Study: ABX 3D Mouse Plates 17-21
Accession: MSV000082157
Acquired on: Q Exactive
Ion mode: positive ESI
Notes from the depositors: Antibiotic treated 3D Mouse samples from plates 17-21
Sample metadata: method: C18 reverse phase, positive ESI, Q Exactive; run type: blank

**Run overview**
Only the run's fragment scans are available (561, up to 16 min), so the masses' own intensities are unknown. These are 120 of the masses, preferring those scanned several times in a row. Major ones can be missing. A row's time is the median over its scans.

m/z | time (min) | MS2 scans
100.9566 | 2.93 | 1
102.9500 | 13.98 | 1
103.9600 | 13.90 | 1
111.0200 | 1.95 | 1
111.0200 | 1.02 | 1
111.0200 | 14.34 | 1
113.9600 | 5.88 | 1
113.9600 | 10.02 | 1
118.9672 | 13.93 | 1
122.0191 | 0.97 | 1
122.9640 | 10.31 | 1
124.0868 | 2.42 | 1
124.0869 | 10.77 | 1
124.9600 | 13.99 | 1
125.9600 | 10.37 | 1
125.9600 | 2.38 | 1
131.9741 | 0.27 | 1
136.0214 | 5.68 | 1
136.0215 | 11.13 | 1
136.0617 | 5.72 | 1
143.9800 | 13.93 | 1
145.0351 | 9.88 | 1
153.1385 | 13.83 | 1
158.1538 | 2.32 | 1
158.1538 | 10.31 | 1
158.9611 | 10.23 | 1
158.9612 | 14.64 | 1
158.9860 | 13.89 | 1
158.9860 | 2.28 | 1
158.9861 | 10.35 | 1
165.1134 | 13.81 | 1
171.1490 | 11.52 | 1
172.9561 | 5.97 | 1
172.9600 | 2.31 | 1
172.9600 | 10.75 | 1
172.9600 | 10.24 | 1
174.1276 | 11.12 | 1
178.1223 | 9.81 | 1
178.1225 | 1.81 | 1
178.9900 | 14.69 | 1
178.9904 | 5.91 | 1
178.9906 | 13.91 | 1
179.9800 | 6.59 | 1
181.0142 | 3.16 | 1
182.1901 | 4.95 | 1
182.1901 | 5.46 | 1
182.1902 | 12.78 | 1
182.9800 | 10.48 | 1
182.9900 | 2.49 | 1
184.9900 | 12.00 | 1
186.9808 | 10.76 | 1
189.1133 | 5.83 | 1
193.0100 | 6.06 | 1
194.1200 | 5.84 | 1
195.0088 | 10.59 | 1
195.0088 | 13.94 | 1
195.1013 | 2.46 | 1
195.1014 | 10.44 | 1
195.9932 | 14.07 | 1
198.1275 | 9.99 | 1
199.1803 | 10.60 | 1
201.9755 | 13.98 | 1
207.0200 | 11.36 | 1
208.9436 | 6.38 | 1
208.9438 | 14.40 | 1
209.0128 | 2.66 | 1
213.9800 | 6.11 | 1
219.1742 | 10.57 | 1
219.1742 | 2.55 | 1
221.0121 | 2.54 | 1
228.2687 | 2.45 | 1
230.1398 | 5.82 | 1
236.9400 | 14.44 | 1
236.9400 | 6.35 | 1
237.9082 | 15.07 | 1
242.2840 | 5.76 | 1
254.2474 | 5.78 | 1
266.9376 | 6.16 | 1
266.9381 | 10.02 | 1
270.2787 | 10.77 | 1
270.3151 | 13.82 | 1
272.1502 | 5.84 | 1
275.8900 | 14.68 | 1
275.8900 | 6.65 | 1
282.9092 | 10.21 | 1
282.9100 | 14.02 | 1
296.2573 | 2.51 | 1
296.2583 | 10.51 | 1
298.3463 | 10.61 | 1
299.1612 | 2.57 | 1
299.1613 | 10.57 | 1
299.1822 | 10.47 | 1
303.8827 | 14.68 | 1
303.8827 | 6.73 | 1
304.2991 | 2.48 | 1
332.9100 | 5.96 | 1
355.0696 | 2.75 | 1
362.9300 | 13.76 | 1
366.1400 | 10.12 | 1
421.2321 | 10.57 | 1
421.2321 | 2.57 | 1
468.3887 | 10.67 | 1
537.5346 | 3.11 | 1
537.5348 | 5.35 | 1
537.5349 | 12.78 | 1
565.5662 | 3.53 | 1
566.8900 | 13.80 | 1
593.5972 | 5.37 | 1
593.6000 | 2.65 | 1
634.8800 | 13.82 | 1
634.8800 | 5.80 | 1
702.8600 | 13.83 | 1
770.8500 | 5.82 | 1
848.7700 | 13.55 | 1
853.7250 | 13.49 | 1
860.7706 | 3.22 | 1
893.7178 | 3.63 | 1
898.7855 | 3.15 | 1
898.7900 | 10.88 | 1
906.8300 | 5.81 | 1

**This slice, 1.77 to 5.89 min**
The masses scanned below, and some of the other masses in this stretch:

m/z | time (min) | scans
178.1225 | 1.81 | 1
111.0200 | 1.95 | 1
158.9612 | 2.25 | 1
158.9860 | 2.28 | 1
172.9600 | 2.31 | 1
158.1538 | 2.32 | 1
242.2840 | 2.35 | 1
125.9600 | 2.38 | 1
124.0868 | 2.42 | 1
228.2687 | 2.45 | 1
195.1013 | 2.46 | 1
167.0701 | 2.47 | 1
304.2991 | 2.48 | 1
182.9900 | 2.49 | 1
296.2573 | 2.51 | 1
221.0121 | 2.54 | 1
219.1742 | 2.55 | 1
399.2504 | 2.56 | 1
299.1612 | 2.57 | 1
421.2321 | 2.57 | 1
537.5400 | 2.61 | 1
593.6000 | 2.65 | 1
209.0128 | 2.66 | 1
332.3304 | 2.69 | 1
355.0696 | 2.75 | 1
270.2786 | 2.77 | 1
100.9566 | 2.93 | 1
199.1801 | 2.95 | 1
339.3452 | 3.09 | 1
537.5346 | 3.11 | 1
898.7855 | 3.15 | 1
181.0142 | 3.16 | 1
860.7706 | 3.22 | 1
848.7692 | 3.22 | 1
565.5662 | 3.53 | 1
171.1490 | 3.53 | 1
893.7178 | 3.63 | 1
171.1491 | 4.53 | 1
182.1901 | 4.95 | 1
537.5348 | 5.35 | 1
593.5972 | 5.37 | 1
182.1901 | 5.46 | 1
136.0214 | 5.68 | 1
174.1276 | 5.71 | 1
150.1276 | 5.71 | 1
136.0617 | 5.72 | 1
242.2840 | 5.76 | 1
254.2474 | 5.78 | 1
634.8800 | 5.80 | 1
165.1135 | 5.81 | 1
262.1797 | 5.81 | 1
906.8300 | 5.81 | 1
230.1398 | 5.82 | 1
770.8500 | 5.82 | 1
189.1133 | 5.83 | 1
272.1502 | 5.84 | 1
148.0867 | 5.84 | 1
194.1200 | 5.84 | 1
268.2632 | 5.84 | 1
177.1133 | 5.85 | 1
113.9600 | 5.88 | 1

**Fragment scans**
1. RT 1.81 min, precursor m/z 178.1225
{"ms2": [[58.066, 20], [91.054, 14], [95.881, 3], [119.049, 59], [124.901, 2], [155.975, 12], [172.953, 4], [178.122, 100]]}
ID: Ion formula C11H16NO+; adduct and structure open.
Chance of each structure for C11H16NO [M]+:
- (3-formylphenyl)methyl-trimethylazanium, C[N+](C)(C)Cc1cccc(C=O)c1, p=0.17
- (2-formylphenyl)methyl-trimethylazanium, C[N+](C)(C)Cc1ccccc1C=O, p=0.17
- trimethyl(phenacyl)azanium, C[N+](C)(C)CC(=O)c1ccccc1, p=0.16
- (4-formylphenyl)methyl-trimethylazanium, C[N+](C)(C)Cc1ccc(C=O)cc1, p=0.04
- not listed, p=0.46
Peak formulas, by exact mass:
- m/z 178.122 C11H16NO+ precursor
- m/z 119.049 C8H7O+ (C3H9N lost)
- m/z 91.054 C7H7+ (C4H9NO lost)
- m/z 58.066 C3H8N+ (C8H8O lost)

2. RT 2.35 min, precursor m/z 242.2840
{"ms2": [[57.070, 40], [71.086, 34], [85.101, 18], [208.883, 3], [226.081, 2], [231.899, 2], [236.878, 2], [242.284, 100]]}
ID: Ion formula C16H36N+; adduct and structure open. Class: Organonitrogen compounds.
Peak formulas, by exact mass:
- m/z 242.284 C16H36N+ precursor
- m/z 85.101 C6H13+ (C10H23N lost)
- m/z 71.086 C5H11+ (C11H25N lost)
- m/z 57.070 C4H9+ (C12H27N lost)

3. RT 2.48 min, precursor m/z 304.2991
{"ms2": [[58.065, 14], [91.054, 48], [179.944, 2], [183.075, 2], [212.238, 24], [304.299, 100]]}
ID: Benzododecinium, CCCCCCCCCCCC[N+](C)(C)Cc1ccccc1 or a close isomer (C21H38N, [M]+). Class: Benzene and substituted derivatives.
Chance of each structure for C21H38N [M]+:
- Benzododecinium, CCCCCCCCCCCC[N+](C)(C)Cc1ccccc1, p=0.48
- not listed, p=0.52
Peak formulas, by exact mass:
- m/z 304.299 C21H38N+ precursor
- m/z 212.238 C14H30N+ (C7H8 lost)
- m/z 91.054 C7H7+
- m/z 58.065 C3H8N+

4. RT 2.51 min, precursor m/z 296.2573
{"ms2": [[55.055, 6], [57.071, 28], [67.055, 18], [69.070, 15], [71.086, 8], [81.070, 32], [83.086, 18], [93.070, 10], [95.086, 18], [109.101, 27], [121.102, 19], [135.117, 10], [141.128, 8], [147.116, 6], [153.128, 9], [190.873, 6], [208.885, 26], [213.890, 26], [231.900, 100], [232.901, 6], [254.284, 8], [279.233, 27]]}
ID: Unassigned.

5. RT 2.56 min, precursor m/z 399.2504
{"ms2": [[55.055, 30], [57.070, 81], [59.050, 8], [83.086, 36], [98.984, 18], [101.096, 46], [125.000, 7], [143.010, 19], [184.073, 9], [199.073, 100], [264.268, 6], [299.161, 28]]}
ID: [M+H]+ of C18H39O7P; best candidate, uncertain: Tri(butoxyethyl)phosphate, CCCCOCCOP(=O)(OCCOCCCC)OCCOCCCC. Class: Organic phosphoric acids and derivatives.
Chance of each structure for C18H39O7P [M+H]+:
- Tri(butoxyethyl)phosphate, CCCCOCCOP(=O)(OCCOCCCC)OCCOCCCC, p=0.51
- not listed, p=0.49
Peak formulas, by exact mass:
- m/z 299.161 C12H28O6P+ (C6H12O lost)
- m/z 199.073 C6H16O5P+
- m/z 143.010 C2H8O5P+
- m/z 125.000 C2H6O4P+
- m/z 101.096 C6H13O+
- m/z 98.984 H4O4P+
- m/z 83.086 C6H11+
- m/z 59.050 C3H7O+
- m/z 57.070 C4H9+
- m/z 55.055 C4H7+

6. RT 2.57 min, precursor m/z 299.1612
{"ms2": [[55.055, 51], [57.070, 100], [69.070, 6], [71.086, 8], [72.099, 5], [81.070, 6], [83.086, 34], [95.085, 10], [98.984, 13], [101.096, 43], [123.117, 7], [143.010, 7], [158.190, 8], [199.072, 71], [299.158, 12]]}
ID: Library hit: Bis(2-butoxyethyl) hydrogen phosphate; C12H27O6P; [M+H]+; CCCCOCCOP(=O)(O)OCCOCCCC.
Peak formulas, by exact mass:
- m/z 299.158 C12H28O6P+ precursor
- m/z 199.072 C6H16O5P+ (C6H12O lost)
- m/z 143.010 C2H8O5P+ (C10H20O lost)
- m/z 101.096 C6H13O+ (C6H15O5P lost)
- m/z 98.984 H4O4P+
- m/z 83.086 C6H11+
- m/z 57.070 C4H9+
- m/z 55.055 C4H7+

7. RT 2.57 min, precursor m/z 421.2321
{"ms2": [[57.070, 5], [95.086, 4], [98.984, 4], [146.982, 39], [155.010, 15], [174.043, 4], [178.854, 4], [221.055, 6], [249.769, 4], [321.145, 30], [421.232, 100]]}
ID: Appears at about the same time as scan 5, and together they fit one molecule, C18H39O7P, as [M+H]+ there and [M+Na]+ here. The ion is then C18H39NaO7P+.
Peak formulas, by exact mass:
- m/z 421.232 C18H39NaO7P+ precursor
- m/z 321.145 C12H27NaO6P+ (C6H12O lost)
- m/z 221.055 C6H15NaO5P+
- m/z 146.982 C2H5NaO4P+
- m/z 95.086 C7H11+
- m/z 57.070 C4H9+

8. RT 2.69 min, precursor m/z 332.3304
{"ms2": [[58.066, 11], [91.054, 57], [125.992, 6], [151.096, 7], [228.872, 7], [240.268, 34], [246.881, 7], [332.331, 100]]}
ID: Benzyl-dimethyl-tetradecylammonium, CCCCCCCCCCCCCC[N+](C)(C)Cc1ccccc1 or a close isomer (C23H42N, [M]+). Class: Benzene and substituted derivatives.
Chance of each structure for C23H42N [M]+:
- Benzyl-dimethyl-tetradecylammonium, CCCCCCCCCCCCCC[N+](C)(C)Cc1ccccc1, p=0.47
- not listed, p=0.53
Peak formulas, by exact mass:
- m/z 332.331 C23H42N+ precursor
- m/z 240.268 C16H34N+ (C7H8 lost)
- m/z 91.054 C7H7+
- m/z 58.066 C3H8N+

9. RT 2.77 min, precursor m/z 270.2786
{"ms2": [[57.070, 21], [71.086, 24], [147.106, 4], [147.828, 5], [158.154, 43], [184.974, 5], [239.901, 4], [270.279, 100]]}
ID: Likely formula C17H35NO ([M+H]+, ion C17H36NO+).
Chance of each structure for C17H35NO [M+H]+:
- N,N-bis(2-ethylhexyl)formamide, CCCCC(CC)CN(C=O)CC(CC)CCCC, p=0.15
- N,N-dioctylformamide, CCCCCCCCN(C=O)CCCCCCCC, p=0.06
- N-octylnonanamide, CCCCCCCCNC(=O)CCCCCCCC, p=0.04
- not listed, p=0.75
Peak formulas, by exact mass:
- m/z 270.279 C17H36NO+ precursor
- m/z 158.154 C9H20NO+ (C8H16 lost)
- m/z 71.086 C5H11+ (C12H25NO lost)
- m/z 57.070 C4H9+

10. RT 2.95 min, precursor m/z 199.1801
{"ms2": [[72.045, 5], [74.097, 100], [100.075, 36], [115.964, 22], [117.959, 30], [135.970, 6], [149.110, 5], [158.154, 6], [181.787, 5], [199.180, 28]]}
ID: Likely formula C11H22N2O ([M+H]+, ion C11H23N2O+). Class: Organic carbonic acids and derivatives.
Chance of each structure for C11H22N2O [M+H]+:
- 3-cyclohexyl-1,1-diethylurea, CCN(CC)C(=O)NC1CCCCC1, p=0.30
- not listed, p=0.70
Peak formulas, by exact mass:
- m/z 199.180 C11H23N2O+ precursor
- m/z 158.154 C9H20NO+ (C2H3N lost)
- m/z 100.075 C5H10NO+ (C6H13N lost)
- m/z 74.097 C4H12N+ (C7H11NO lost)
- m/z 72.045 C3H6NO+ (C8H17N lost)

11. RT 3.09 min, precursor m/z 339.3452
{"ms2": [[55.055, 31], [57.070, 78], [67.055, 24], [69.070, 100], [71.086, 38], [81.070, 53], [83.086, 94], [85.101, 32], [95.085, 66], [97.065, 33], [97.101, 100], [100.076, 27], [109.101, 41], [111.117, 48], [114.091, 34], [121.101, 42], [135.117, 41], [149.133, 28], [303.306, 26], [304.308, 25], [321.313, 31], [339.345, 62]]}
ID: Mass differences fit H2O + NH3 to 304.308.

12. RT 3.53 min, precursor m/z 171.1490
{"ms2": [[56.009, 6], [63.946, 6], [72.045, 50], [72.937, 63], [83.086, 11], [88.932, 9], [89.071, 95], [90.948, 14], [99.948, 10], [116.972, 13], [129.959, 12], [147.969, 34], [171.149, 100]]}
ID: Likely formula C9H18N2O ([M+H]+, ion C9H19N2O+).
Chance of each structure for C9H18N2O [M+H]+:
- 3-Cyclohexyl-1,1-dimethylurea, CN(C)C(=O)NC1CCCCC1, p=0.29
- not listed, p=0.71
Peak formulas, by exact mass:
- m/z 171.149 C9H19N2O+ precursor
- m/z 89.071 C3H9N2O+ (C6H10 lost)
- m/z 83.086 C6H11+ (C3H8N2O lost)
- m/z 72.045 C3H6NO+ (C6H13N lost)

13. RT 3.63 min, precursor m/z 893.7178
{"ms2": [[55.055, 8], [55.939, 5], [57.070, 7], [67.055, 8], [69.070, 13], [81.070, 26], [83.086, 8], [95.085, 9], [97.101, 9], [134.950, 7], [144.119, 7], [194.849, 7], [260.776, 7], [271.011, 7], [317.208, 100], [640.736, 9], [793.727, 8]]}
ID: Tentative composition C55H98NaO7+.
Peak formulas, by exact mass:
- m/z 317.208 C18H30NaO3+
- m/z 97.101 C7H13+
- m/z 95.085 C7H11+
- m/z 83.086 C6H11+
- m/z 81.070 C6H9+
- m/z 69.070 C5H9+
- m/z 67.055 C5H7+
- m/z 57.070 C4H9+
- m/z 55.055 C4H7+

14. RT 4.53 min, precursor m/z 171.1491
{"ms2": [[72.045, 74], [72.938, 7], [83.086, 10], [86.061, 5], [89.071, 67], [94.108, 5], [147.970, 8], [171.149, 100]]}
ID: Likely formula C9H18N2O ([M+H]+, ion C9H19N2O+).
Chance of each structure for C9H18N2O [M+H]+:
- 3-Cyclohexyl-1,1-dimethylurea, CN(C)C(=O)NC1CCCCC1, p=0.29
- not listed, p=0.71
Peak formulas, by exact mass:
- m/z 171.149 C9H19N2O+ precursor
- m/z 89.071 C3H9N2O+ (C6H10 lost)
- m/z 86.061 C4H8NO+ (C5H11N lost)
- m/z 83.086 C6H11+ (C3H8N2O lost)
- m/z 72.045 C3H6NO+ (C6H13N lost)

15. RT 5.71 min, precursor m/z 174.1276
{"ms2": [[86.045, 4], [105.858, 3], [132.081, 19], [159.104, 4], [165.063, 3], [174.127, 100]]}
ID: Likely formula C12H15N ([M+H]+, ion C12H16N+).
Peak formulas, by exact mass:
- m/z 174.127 C12H16N+ precursor
- m/z 159.104 C11H13N+•
- m/z 132.081 C9H10N+ (C3H6 lost)

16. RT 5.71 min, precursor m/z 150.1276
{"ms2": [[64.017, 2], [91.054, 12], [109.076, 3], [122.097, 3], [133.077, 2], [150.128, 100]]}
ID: Ion formula C10H16N+; adduct and structure open. Class: Benzene and substituted derivatives.
Peak formulas, by exact mass:
- m/z 150.128 C10H16N+ precursor
- m/z 122.097 C8H12N+ (C2H4 lost)
- m/z 91.054 C7H7+ (C3H9N lost)

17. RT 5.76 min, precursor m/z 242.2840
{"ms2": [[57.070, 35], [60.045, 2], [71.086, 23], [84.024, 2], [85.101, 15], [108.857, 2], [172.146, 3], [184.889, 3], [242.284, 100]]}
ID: Ion formula C16H36N+; adduct and structure open. Class: Organonitrogen compounds.
Peak formulas, by exact mass:
- m/z 242.284 C16H36N+ precursor
- m/z 85.101 C6H13+ (C10H23N lost)
- m/z 71.086 C5H11+ (C11H25N lost)
- m/z 57.070 C4H9+ (C12H27N lost)

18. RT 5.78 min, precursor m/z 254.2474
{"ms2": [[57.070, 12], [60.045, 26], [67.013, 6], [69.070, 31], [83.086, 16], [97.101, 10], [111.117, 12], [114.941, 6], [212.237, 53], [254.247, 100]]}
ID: Likely formula C16H31NO ([M+H]+, ion C16H32NO+).
Peak formulas, by exact mass:
- m/z 254.247 C16H32NO+ precursor
- m/z 212.237 C14H30N+ (C2H2O lost)
- m/z 111.117 C8H15+ (C8H17NO lost)
- m/z 97.101 C7H13+ (C9H19NO lost)
- m/z 83.086 C6H11+ (C10H21NO lost)
- m/z 69.070 C5H9+ (C11H23NO lost)
- m/z 60.045 C2H6NO+ (C14H26 lost)
- m/z 57.070 C4H9+ (C12H23NO lost)

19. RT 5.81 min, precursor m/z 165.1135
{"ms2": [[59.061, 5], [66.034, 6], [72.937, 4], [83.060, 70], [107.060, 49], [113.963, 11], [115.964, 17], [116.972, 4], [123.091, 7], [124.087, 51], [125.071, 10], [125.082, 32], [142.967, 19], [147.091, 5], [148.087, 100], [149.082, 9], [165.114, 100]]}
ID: Ion formula C8H13N4+; adduct and structure open.
Peak formulas, by exact mass:
- m/z 165.114 C8H13N4+ precursor
- m/z 149.082 C7H9N4+ (CH4 lost)
- m/z 148.087 C8H10N3+ (NH3 lost)
- m/z 125.082 C5H9N4+ (C3H4 lost)
- m/z 124.087 C6H10N3+ (C2H3N lost)
- m/z 123.091 C7H11N2+ (CH2N2 lost)
- m/z 107.060 C6H7N2+ (C2H6N2 lost)
- m/z 83.060 C4H7N2+ (C4H6N2 lost)
- m/z 66.034 C4H4N+ (C4H9N3 lost)
- m/z 59.061 C2H7N2+ (C6H6N2 lost)

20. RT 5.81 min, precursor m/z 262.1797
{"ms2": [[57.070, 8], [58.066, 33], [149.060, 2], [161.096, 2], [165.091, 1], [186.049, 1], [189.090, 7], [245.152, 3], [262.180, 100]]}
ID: Ion formula C16H24NO2+; adduct and structure open.
Peak formulas, by exact mass:
- m/z 262.180 C16H24NO2+ precursor
- m/z 189.090 C12H13O2+ (C4H11N lost)
- m/z 165.091 C10H13O2+ (C6H11N lost)
- m/z 161.096 C11H13O+ (C5H11NO lost)
- m/z 149.060 C9H9O2+ (C7H15N lost)
- m/z 58.066 C3H8N+
- m/z 57.070 C4H9+

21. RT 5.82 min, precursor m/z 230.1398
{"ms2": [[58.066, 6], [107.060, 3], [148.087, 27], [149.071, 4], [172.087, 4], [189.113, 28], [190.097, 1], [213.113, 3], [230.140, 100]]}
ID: Ion formula C12H16N5+; adduct and structure open. Class: Diazines.
Peak formulas, by exact mass:
- m/z 230.140 C12H16N5+ precursor
- m/z 213.113 C12H13N4+ (NH3 lost)
- m/z 189.113 C10H13N4+ (C2H3N lost)
- m/z 172.087 C10H10N3+ (C2H6N2 lost)
- m/z 148.087 C8H10N3+ (C4H6N2 lost)
- m/z 107.060 C6H7N2+ (C6H9N3 lost)
- m/z 58.066 C3H8N+ (C9H8N4 lost)

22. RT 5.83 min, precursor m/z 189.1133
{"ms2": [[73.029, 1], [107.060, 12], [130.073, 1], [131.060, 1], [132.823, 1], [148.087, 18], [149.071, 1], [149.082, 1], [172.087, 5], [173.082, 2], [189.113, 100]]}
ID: Ion formula C10H13N4+; adduct and structure open. Possibly formed in the source.
Peak formulas, by exact mass:
- m/z 189.113 C10H13N4+ precursor
- m/z 173.082 C9H9N4+ (CH4 lost)
- m/z 172.087 C10H10N3+ (NH3 lost)
- m/z 149.082 C7H9N4+ (C3H4 lost)
- m/z 148.087 C8H10N3+ (C2H3N lost)
- m/z 131.060 C8H7N2+ (C2H6N2 lost)
- m/z 107.060 C6H7N2+ (C4H6N2 lost)

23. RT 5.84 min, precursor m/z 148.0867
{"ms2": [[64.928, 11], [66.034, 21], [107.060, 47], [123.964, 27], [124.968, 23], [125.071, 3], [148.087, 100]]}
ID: Ion formula C8H10N3+; adduct and structure open.
Peak formulas, by exact mass:
- m/z 148.087 C8H10N3+ precursor
- m/z 107.060 C6H7N2+ (C2H3N lost)
- m/z 66.034 C4H4N+ (C4H6N2 lost)

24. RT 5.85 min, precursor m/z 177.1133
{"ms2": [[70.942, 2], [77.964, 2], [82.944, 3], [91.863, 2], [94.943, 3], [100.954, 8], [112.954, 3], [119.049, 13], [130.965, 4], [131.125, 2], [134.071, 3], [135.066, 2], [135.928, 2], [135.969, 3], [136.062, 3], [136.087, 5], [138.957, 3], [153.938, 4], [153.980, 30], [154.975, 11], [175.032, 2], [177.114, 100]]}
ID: Tentative composition C9H13N4+. This scan alone may not settle the call.

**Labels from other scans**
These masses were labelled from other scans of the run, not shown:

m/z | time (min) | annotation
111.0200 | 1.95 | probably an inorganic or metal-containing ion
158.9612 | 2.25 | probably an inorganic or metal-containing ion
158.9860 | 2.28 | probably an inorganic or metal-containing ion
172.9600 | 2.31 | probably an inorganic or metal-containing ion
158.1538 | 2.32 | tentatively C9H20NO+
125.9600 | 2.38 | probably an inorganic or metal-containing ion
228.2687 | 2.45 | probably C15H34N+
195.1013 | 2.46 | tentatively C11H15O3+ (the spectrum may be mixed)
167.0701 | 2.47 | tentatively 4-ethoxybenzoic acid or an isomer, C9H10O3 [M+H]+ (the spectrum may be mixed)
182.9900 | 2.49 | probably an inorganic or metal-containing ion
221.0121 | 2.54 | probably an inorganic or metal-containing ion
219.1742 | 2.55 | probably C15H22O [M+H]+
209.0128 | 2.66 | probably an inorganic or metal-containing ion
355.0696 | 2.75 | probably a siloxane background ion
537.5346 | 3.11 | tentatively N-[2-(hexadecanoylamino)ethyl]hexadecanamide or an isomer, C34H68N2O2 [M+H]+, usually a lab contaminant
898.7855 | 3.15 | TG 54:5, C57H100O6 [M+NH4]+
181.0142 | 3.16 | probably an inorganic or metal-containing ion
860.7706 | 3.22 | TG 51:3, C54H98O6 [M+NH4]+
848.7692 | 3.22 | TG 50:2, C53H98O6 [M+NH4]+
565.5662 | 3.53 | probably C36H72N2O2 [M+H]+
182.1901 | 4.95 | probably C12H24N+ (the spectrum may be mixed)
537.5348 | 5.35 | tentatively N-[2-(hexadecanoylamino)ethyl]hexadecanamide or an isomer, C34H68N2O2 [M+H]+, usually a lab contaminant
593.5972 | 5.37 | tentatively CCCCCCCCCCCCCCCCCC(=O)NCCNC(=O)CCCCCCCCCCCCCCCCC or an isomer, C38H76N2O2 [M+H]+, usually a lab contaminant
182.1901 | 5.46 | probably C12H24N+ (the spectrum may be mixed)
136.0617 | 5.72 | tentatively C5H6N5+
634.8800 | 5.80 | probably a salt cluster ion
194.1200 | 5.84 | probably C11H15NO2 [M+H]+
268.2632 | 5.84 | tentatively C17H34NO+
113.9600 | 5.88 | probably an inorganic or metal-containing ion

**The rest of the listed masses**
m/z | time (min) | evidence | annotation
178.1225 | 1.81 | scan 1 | C11H16NO+
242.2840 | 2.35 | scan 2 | C16H36N+
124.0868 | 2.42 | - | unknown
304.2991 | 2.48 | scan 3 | Benzododecinium or an isomer, C21H38N [M]+, usually a lab contaminant
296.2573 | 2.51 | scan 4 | unknown
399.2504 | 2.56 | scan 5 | tentatively Tri(butoxyethyl)phosphate, C18H39O7P [M+H]+, usually a lab contaminant
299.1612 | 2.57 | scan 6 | putatively Bis(2-butoxyethyl) hydrogen phosphate, C12H27O6P [M+H]+, usually a lab contaminant
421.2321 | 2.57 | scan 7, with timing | probably [M+Na]+ of the molecule that gives 399.2504 (tentatively Tri(butoxyethyl)phosphate), usually a lab contaminant
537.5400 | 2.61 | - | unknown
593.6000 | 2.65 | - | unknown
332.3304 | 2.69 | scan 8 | Benzyl-dimethyl-tetradecylammonium or an isomer, C23H42N [M]+, usually a lab contaminant
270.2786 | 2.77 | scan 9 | probably C17H35NO [M+H]+
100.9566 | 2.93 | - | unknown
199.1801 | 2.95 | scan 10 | probably C11H22N2O [M+H]+
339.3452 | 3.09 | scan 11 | unknown
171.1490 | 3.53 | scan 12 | probably C9H18N2O [M+H]+
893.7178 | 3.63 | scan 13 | tentatively C55H98NaO7+
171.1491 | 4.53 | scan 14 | probably C9H18N2O [M+H]+
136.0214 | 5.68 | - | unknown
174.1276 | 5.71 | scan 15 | probably C12H15N [M+H]+
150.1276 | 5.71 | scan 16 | C10H16N+
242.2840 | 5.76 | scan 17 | C16H36N+
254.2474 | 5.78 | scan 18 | probably C16H31NO [M+H]+
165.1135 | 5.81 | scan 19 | C8H13N4+
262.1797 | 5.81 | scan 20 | C16H24NO2+
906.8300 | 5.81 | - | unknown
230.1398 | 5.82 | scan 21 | C12H16N5+
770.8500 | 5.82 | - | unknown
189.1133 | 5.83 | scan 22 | C10H13N4+
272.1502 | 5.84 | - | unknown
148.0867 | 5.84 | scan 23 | C8H10N3+
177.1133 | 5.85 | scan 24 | tentatively C9H13N4+

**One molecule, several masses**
- At 2.56 min, 2 masses probably come from one molecule, tentatively Tri(butoxyethyl)phosphate (C18H39O7P), usually a lab contaminant: 399.2504 [M+H]+ and 421.2321 [M+Na]+.